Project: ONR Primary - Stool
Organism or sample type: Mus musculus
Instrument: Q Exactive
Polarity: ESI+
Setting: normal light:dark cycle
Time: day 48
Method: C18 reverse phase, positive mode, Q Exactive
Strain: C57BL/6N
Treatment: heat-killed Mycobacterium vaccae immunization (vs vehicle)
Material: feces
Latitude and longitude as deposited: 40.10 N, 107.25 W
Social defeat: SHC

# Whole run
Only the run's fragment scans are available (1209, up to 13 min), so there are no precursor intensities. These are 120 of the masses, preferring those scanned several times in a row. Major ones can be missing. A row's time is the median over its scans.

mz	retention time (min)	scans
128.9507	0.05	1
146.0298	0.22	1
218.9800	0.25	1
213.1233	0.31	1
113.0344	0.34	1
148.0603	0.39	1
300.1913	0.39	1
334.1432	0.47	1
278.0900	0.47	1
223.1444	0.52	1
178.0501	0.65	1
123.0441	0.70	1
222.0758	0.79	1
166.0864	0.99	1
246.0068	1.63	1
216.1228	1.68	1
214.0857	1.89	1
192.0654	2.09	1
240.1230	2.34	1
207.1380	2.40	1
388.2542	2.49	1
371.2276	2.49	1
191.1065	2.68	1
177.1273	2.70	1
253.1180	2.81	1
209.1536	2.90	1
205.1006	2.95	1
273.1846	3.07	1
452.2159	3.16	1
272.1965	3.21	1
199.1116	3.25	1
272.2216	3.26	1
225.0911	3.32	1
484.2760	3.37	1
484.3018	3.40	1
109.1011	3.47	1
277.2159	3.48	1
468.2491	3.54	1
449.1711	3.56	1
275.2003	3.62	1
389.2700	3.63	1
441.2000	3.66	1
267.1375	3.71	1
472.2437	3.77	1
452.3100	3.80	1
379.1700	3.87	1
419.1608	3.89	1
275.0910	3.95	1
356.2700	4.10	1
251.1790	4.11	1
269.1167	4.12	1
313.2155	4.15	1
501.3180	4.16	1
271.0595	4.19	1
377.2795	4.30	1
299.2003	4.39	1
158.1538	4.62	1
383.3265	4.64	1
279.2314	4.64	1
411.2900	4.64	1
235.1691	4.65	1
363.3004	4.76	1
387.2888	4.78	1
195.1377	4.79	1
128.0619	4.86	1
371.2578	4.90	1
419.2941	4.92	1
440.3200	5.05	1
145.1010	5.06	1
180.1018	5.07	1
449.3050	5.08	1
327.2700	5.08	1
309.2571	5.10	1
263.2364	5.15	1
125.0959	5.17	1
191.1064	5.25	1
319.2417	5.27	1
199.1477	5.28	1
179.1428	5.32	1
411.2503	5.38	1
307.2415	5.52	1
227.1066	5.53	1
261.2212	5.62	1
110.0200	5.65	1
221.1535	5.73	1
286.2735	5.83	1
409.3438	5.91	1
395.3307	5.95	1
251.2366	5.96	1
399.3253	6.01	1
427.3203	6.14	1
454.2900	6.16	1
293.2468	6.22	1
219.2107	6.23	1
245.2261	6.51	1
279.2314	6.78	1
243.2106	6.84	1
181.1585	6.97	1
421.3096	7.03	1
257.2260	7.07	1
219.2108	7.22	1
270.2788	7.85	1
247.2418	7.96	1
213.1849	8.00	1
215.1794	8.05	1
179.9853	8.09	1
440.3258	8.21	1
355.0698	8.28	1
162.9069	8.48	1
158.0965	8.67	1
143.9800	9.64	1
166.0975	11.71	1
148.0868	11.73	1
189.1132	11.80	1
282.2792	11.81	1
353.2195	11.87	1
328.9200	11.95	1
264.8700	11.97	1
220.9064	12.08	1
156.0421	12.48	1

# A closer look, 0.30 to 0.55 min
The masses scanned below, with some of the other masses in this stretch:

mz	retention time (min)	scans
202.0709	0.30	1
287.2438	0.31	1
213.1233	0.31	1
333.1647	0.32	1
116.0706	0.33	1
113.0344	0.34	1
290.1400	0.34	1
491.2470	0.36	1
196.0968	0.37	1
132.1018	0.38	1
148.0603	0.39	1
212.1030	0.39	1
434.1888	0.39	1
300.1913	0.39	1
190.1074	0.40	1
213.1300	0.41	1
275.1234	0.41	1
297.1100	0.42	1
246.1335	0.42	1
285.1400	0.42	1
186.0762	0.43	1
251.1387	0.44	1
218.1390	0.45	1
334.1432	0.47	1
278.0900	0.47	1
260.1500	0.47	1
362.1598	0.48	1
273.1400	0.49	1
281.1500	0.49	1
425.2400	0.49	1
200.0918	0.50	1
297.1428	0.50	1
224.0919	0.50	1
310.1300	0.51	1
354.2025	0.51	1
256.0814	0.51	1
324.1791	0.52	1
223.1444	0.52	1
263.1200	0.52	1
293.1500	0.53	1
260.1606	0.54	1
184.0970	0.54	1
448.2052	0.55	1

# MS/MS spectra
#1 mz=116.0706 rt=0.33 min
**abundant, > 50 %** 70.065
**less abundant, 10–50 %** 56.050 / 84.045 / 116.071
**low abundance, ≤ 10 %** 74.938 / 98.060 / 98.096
The ion is C5H10NO2+. Class: Carboxylic acids and derivatives.
Peaks:
m/z 56.050 C3H6N+
m/z 70.065 C4H8N+
m/z 84.045 C4H6NO+
m/z 98.060 C5H8NO+
m/z 116.071 C5H10NO2+ precursor

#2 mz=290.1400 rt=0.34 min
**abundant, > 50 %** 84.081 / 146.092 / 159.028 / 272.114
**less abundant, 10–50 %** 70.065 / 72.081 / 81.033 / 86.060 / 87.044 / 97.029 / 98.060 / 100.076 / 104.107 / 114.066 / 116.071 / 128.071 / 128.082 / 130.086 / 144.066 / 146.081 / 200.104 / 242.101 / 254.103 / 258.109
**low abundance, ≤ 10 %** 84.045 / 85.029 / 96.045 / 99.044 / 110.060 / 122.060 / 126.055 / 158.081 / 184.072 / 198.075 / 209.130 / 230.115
Fragments with one fitting formula: 158.081 C7H12NO3+, 146.081 C6H12NO3+, 144.066 C6H10NO3+, 130.086 C6H12NO2+, 128.071 C6H10NO2+, 126.055 C6H8NO2+, 122.060 C7H8NO+, 116.071 C5H10NO2+, 114.066 C4H8N3O+, 110.060 C6H8NO+, 104.107 C5H14NO+, 100.076 C5H10NO+, 99.044 C5H7O2+, 98.060 C5H8NO+, 97.029 C5H5O2+, 96.045 C5H6NO+, 87.044 C4H7O2+, 86.060 C4H8NO+, 85.029 C4H5O2+, 84.081 C5H10N+, 84.045 C4H6NO+, 81.033 C5H5O+, 72.081 C4H10N+, 70.065 C4H8N+.

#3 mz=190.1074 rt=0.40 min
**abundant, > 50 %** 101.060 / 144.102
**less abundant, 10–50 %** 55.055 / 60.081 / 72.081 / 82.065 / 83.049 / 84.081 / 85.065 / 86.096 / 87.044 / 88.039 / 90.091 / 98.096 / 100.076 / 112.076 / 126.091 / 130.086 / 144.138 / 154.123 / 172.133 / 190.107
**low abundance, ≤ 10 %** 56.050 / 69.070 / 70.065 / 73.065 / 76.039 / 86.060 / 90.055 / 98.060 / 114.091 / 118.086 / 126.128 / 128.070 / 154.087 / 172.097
The ion is C8H16NO4+.
Peaks:
m/z 55.055 C4H7+
m/z 56.050 C3H6N+
m/z 60.081 C3H10N+
m/z 69.070 C5H9+
m/z 70.065 C4H8N+
m/z 72.081 C4H10N+
m/z 73.065 C4H9O+
m/z 82.065 C5H8N+
m/z 83.049 C5H7O+
m/z 84.081 C5H10N+
m/z 85.065 C5H9O+
m/z 86.060 C4H8NO+
m/z 86.096 C5H12N+
m/z 87.044 C4H7O2+
m/z 88.039 C3H6NO2+
m/z 90.055 C3H8NO2+
m/z 90.091 C4H12NO+
m/z 98.060 C5H8NO+
m/z 98.096 C6H12N+
m/z 100.076 C5H10NO+
m/z 101.060 C5H9O2+
m/z 112.076 C6H10NO+
m/z 114.091 C6H12NO+
m/z 118.086 C5H12NO2+
m/z 126.091 C7H12NO+
m/z 130.086 C6H12NO2+
m/z 144.102 C7H14NO2+
m/z 154.087 C8H12NO2+
m/z 172.097 C8H14NO3+
m/z 190.107 C8H16NO4+ precursor

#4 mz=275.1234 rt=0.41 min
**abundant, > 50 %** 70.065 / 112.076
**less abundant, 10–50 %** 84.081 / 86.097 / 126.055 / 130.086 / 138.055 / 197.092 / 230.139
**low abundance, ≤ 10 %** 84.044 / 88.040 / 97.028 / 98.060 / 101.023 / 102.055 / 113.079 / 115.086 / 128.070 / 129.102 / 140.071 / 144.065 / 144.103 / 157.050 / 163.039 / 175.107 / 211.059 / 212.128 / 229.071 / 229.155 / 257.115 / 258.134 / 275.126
Ion C11H19N2O6+, likely [M+H]+ of C11H18N2O6; structure open.
Candidates for C11H18N2O6 [M+H]+, with the chance of each:
CC(=O)NCCCC(NC(=O)CCC(=O)O)C(=O)O (in silico) 11%
CC(=O)NC(CCCNC(=O)CCC(=O)O)C(=O)O (in silico) 6%
other 83%
Peaks:
m/z 70.065 C4H8N+
m/z 84.044 C4H6NO+
m/z 84.081 C5H10N+
m/z 86.097 C5H12N+
m/z 97.028 C5H5O2+
m/z 98.060 C5H8NO+
m/z 112.076 C6H10NO+
m/z 115.086 C5H11N2O+
m/z 126.055 C6H8NO2+
m/z 129.102 C6H13N2O+
m/z 130.086 C6H12NO2+
m/z 138.055 C7H8NO2+
m/z 140.071 C7H10NO2+
m/z 144.065 C6H10NO3+
m/z 144.103 C7H14NO2+
m/z 163.039 C9H7O3+
m/z 175.107 C7H15N2O3+
m/z 197.092 C9H13N2O3+
m/z 211.059 C10H11O5+
m/z 275.126 C11H19N2O6+ precursor

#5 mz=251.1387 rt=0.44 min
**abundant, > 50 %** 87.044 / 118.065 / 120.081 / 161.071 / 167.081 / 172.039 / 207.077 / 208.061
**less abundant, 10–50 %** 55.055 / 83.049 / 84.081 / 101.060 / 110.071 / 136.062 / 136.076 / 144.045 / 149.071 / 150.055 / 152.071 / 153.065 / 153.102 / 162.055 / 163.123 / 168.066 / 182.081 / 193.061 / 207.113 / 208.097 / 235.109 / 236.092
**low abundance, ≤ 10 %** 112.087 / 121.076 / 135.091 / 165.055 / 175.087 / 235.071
Tentative composition C13H19N2O3+.
Peaks:
m/z 55.055 C4H7+
m/z 83.049 C5H7O+
m/z 84.081 C5H10N+
m/z 87.044 C4H7O2+
m/z 101.060 C5H9O2+
m/z 118.065 C8H8N+
m/z 120.081 C8H10N+
m/z 121.076 C7H9N2+
m/z 135.091 C8H11N2+
m/z 136.076 C8H10NO+
m/z 149.071 C8H9N2O+
m/z 150.055 C8H8NO2+
m/z 152.071 C8H10NO2+
m/z 153.065 C7H9N2O2+
m/z 153.102 C8H13N2O+
m/z 161.071 C9H9N2O+
m/z 162.055 C9H8NO2+
m/z 163.123 C10H15N2+
m/z 165.055 C9H9O3+
m/z 167.081 C8H11N2O2+
m/z 168.066 C8H10NO3+
m/z 175.087 C10H11N2O+
m/z 182.081 C9H12NO3+
m/z 193.061 C9H9N2O3+
m/z 207.077 C10H11N2O3+
m/z 207.113 C11H15N2O2+
m/z 208.097 C11H14NO3+
m/z 235.109 C12H15N2O3+

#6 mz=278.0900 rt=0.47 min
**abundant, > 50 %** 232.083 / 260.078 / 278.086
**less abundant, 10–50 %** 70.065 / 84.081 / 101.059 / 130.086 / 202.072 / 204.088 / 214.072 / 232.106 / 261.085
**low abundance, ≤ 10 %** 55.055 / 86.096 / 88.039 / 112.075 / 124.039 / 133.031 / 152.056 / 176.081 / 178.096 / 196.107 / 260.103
Fragments with one fitting formula: 84.081 C5H10N+, 70.065 C4H8N+.

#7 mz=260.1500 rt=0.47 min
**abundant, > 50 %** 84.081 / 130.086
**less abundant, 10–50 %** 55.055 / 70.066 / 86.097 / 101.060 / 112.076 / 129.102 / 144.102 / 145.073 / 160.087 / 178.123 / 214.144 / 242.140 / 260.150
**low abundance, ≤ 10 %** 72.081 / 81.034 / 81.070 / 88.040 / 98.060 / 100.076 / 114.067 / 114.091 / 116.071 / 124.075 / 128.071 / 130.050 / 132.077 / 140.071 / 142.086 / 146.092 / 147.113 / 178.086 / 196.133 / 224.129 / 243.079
Tentative composition C12H22NO5+.
Peaks:
m/z 55.055 C4H7+
m/z 70.066 C4H8N+
m/z 81.034 C5H5O+
m/z 84.081 C5H10N+
m/z 86.097 C5H12N+
m/z 100.076 C5H10NO+
m/z 101.060 C5H9O2+
m/z 112.076 C6H10NO+
m/z 114.091 C6H12NO+
m/z 116.071 C5H10NO2+
m/z 124.075 C7H10NO+
m/z 130.086 C6H12NO2+
m/z 144.102 C7H14NO2+
m/z 178.086 C10H12NO2+
m/z 178.123 C11H16NO+
m/z 196.133 C11H18NO2+
m/z 214.144 C11H20NO3+
m/z 260.150 C12H22NO5+ precursor

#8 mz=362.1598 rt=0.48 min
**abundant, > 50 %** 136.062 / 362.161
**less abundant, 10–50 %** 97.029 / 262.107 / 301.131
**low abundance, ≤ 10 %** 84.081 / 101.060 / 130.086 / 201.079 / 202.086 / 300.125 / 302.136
Fragments with one fitting formula: 136.062 C5H6N5+, 101.060 C5H9O2+, 97.029 C5H5O2+, 84.081 C5H10N+.

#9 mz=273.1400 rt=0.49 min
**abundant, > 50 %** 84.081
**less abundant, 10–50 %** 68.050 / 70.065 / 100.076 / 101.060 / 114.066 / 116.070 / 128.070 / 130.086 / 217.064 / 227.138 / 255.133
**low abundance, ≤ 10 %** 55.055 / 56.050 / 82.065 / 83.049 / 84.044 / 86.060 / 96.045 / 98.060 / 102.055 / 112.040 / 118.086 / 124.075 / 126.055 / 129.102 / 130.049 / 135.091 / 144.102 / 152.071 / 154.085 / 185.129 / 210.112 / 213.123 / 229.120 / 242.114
Fragments with one fitting formula: 152.071 C8H10NO2+, 144.102 C7H14NO2+, 135.091 C8H11N2+, 126.055 C6H8NO2+, 118.086 C5H12NO2+, 116.070 C5H10NO2+, 114.066 C4H8N3O+, 112.040 C5H6NO2+, 100.076 C5H10NO+, 98.060 C5H8NO+, 96.045 C5H6NO+, 86.060 C4H8NO+, 84.081 C5H10N+, 84.044 C4H6NO+, 82.065 C5H8N+, 70.065 C4H8N+, 68.050 C4H6N+, 56.050 C3H6N+, 55.055 C4H7+.

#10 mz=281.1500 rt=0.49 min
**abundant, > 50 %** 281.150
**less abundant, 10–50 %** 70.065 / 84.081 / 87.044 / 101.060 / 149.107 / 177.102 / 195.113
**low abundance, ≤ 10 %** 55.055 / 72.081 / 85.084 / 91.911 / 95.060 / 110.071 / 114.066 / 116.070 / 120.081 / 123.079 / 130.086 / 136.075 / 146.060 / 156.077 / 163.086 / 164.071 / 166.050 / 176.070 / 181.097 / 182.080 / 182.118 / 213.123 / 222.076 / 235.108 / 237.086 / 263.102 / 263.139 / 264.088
Tentative composition C14H21N2O4+. A better scan would help confirm this.
Peaks:
m/z 55.055 C4H7+
m/z 70.065 C4H8N+
m/z 72.081 C4H10N+
m/z 84.081 C5H10N+
m/z 87.044 C4H7O2+
m/z 95.060 C5H7N2+
m/z 101.060 C5H9O2+
m/z 116.070 C5H10NO2+
m/z 120.081 C8H10N+
m/z 130.086 C6H12NO2+
m/z 136.075 C8H10NO+
m/z 146.060 C9H8NO+
m/z 149.107 C9H13N2+
m/z 163.086 C9H11N2O+
m/z 164.071 C9H10NO2+
m/z 166.050 C8H8NO3+
m/z 176.070 C10H10NO2+
m/z 177.102 C10H13N2O+
m/z 181.097 C9H13N2O2+
m/z 182.080 C9H12NO3+
m/z 182.118 C10H16NO2+
m/z 195.113 C10H15N2O2+
m/z 213.123 C10H17N2O3+
m/z 222.076 C11H12NO4+
m/z 235.108 C12H15N2O3+
m/z 237.086 C11H13N2O4+
m/z 263.139 C14H19N2O3+
m/z 281.150 C14H21N2O4+ precursor

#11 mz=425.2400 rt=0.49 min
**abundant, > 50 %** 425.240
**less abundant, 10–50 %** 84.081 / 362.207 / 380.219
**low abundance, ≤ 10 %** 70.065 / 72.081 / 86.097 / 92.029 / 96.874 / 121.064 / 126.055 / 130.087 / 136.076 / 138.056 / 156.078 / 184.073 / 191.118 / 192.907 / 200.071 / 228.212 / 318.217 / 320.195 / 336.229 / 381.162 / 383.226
Tentative composition C20H33N4O6+.
Peaks:
m/z 70.065 C4H8N+
m/z 72.081 C4H10N+
m/z 84.081 C5H10N+
m/z 86.097 C5H12N+
m/z 121.064 C8H9O+
m/z 126.055 C6H8NO2+
m/z 130.087 C6H12NO2+
m/z 136.076 C8H10NO+
m/z 138.056 C7H8NO2+
m/z 191.118 C11H15N2O+
m/z 200.071 C12H10NO2+
m/z 318.217 C18H28N3O2+
m/z 336.229 C18H30N3O3+
m/z 362.207 C19H28N3O4+
m/z 380.219 C19H30N3O5+
m/z 425.240 C20H33N4O6+ precursor

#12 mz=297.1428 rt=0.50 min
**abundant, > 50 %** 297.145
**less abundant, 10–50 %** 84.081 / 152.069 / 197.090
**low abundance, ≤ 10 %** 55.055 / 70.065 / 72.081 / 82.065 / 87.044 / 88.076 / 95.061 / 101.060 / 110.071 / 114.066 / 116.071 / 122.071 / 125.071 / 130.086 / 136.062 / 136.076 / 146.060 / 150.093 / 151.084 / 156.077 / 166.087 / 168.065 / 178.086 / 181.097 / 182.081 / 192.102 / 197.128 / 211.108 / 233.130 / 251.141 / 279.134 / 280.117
Tentative composition C14H21N2O5+. A better scan would help confirm this.
Peaks:
m/z 55.055 C4H7+
m/z 70.065 C4H8N+
m/z 72.081 C4H10N+
m/z 82.065 C5H8N+
m/z 84.081 C5H10N+
m/z 87.044 C4H7O2+
m/z 88.076 C4H10NO+
m/z 95.061 C5H7N2+
m/z 101.060 C5H9O2+
m/z 116.071 C5H10NO2+
m/z 125.071 C6H9N2O+
m/z 130.086 C6H12NO2+
m/z 136.076 C8H10NO+
m/z 146.060 C9H8NO+
m/z 166.087 C9H12NO2+
m/z 168.065 C8H10NO3+
m/z 178.086 C10H12NO2+
m/z 181.097 C9H13N2O2+
m/z 182.081 C9H12NO3+
m/z 192.102 C11H14NO2+
m/z 197.128 C10H17N2O2+
m/z 211.108 C10H15N2O3+
m/z 279.134 C14H19N2O4+
m/z 280.117 C14H18NO5+
m/z 297.145 C14H21N2O5+ precursor

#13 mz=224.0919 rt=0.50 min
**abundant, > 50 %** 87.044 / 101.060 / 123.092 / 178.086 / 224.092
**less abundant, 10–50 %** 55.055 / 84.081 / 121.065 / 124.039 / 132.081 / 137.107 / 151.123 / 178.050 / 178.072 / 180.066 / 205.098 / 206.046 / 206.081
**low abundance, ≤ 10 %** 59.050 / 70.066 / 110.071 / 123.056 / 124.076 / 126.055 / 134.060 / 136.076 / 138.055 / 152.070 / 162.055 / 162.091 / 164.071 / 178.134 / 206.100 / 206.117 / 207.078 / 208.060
The ion is C11H14NO4+.
Peaks:
m/z 55.055 C4H7+
m/z 59.050 C3H7O+
m/z 70.066 C4H8N+
m/z 84.081 C5H10N+
m/z 87.044 C4H7O2+
m/z 101.060 C5H9O2+
m/z 121.065 C8H9O+
m/z 124.039 C6H6NO2+
m/z 124.076 C7H10NO+
m/z 126.055 C6H8NO2+
m/z 132.081 C9H10N+
m/z 134.060 C8H8NO+
m/z 136.076 C8H10NO+
m/z 138.055 C7H8NO2+
m/z 152.070 C8H10NO2+
m/z 162.055 C9H8NO2+
m/z 162.091 C10H12NO+
m/z 164.071 C9H10NO2+
m/z 178.050 C9H8NO3+
m/z 178.086 C10H12NO2+
m/z 180.066 C9H10NO3+
m/z 206.081 C11H12NO3+
m/z 208.060 C10H10NO4+
m/z 224.092 C11H14NO4+ precursor

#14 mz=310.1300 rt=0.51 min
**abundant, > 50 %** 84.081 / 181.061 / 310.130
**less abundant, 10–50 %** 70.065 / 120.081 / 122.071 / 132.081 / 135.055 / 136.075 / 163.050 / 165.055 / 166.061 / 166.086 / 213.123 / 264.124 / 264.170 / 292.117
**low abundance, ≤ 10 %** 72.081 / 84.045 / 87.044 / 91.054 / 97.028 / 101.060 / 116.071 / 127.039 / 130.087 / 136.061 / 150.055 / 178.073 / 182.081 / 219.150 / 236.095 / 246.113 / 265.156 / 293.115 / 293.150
Mass differences fit CH2O2 to 264.124, CH2O2 + H2O to 246.113. Fragments with one fitting formula: 136.075 C8H10NO+, 132.081 C9H10N+, 130.087 C6H12NO2+, 127.039 C6H7O3+, 122.071 C6H8N3+, 120.081 C8H10N+, 116.071 C5H10NO2+, 101.060 C5H9O2+, 97.028 C5H5O2+, 91.054 C7H7+, 87.044 C4H7O2+, 84.081 C5H10N+, 84.045 C4H6NO+, 72.081 C4H10N+, 70.065 C4H8N+.

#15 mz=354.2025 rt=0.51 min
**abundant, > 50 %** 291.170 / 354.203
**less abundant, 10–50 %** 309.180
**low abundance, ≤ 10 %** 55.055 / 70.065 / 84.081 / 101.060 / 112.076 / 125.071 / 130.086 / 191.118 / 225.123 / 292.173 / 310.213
Tentative composition C17H28N3O5+.
Peaks:
m/z 70.065 C4H8N+
m/z 84.081 C5H10N+
m/z 101.060 C5H9O2+
m/z 125.071 C6H9N2O+
m/z 130.086 C6H12NO2+
m/z 191.118 C11H15N2O+
m/z 225.123 C11H17N2O3+
m/z 291.170 C16H23N2O3+
m/z 309.180 C16H25N2O4+
m/z 310.213 C16H28N3O3+
m/z 354.203 C17H28N3O5+ precursor

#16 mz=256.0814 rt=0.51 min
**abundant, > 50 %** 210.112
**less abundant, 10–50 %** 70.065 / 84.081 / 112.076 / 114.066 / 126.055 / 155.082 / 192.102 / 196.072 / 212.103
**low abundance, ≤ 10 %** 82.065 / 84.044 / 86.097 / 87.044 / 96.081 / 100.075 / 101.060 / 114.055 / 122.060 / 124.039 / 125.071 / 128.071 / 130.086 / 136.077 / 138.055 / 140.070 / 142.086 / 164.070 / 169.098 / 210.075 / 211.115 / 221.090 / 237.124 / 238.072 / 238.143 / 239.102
Tentative composition C11H14NO6+.

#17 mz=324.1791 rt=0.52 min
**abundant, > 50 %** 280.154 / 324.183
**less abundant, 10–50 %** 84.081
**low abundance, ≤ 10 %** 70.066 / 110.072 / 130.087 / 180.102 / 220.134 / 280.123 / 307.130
Fragments with one fitting formula: 110.072 C5H8N3+, 84.081 C5H10N+. Formula candidates: C17H26NO5+, score 0.24.

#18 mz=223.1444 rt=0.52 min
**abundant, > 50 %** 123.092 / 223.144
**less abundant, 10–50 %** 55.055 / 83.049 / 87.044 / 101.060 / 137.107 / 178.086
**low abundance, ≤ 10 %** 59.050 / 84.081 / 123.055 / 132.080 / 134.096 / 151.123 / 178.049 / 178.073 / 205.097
Tentative composition C12H19N2O2+. A better scan would help confirm this.
Peaks:
m/z 55.055 C4H7+
m/z 59.050 C3H7O+
m/z 83.049 C5H7O+
m/z 84.081 C5H10N+
m/z 87.044 C4H7O2+
m/z 101.060 C5H9O2+
m/z 123.055 C6H7N2O+
m/z 123.092 C7H11N2+
m/z 132.080 C9H10N+
m/z 137.107 C8H13N2+
m/z 178.086 C10H12NO2+
m/z 223.144 C12H19N2O2+ precursor

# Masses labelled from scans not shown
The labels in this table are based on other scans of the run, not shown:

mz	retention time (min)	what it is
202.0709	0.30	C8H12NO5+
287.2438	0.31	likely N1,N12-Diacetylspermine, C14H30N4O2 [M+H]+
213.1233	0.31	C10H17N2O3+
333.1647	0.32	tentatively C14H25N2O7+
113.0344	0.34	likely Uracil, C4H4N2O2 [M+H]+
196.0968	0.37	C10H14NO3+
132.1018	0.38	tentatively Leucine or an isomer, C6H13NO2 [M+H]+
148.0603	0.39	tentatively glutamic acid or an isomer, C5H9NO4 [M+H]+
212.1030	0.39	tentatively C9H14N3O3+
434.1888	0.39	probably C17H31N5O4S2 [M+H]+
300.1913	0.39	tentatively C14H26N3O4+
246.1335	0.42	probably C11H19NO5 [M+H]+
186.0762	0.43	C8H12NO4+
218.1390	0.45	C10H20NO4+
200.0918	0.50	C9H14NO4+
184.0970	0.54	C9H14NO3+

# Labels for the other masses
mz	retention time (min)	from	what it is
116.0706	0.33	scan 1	C5H10NO2+
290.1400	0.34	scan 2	not assigned
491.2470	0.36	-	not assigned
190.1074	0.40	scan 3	C8H16NO4+
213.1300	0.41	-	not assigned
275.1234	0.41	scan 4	probably C11H18N2O6 [M+H]+
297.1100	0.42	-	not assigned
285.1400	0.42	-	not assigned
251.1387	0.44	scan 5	tentatively C13H19N2O3+
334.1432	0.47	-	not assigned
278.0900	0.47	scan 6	not assigned
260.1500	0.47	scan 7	tentatively C12H22NO5+
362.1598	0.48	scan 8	not assigned
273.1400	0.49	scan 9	not assigned
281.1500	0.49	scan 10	tentatively C14H21N2O4+
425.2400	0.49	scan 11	tentatively C20H33N4O6+
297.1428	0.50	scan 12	tentatively C14H21N2O5+
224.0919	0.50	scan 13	C11H14NO4+
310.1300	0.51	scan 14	not assigned
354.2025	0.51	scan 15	tentatively C17H28N3O5+
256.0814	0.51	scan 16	tentatively C11H14NO6+
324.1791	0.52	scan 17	not assigned
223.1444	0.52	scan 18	tentatively C12H19N2O2+
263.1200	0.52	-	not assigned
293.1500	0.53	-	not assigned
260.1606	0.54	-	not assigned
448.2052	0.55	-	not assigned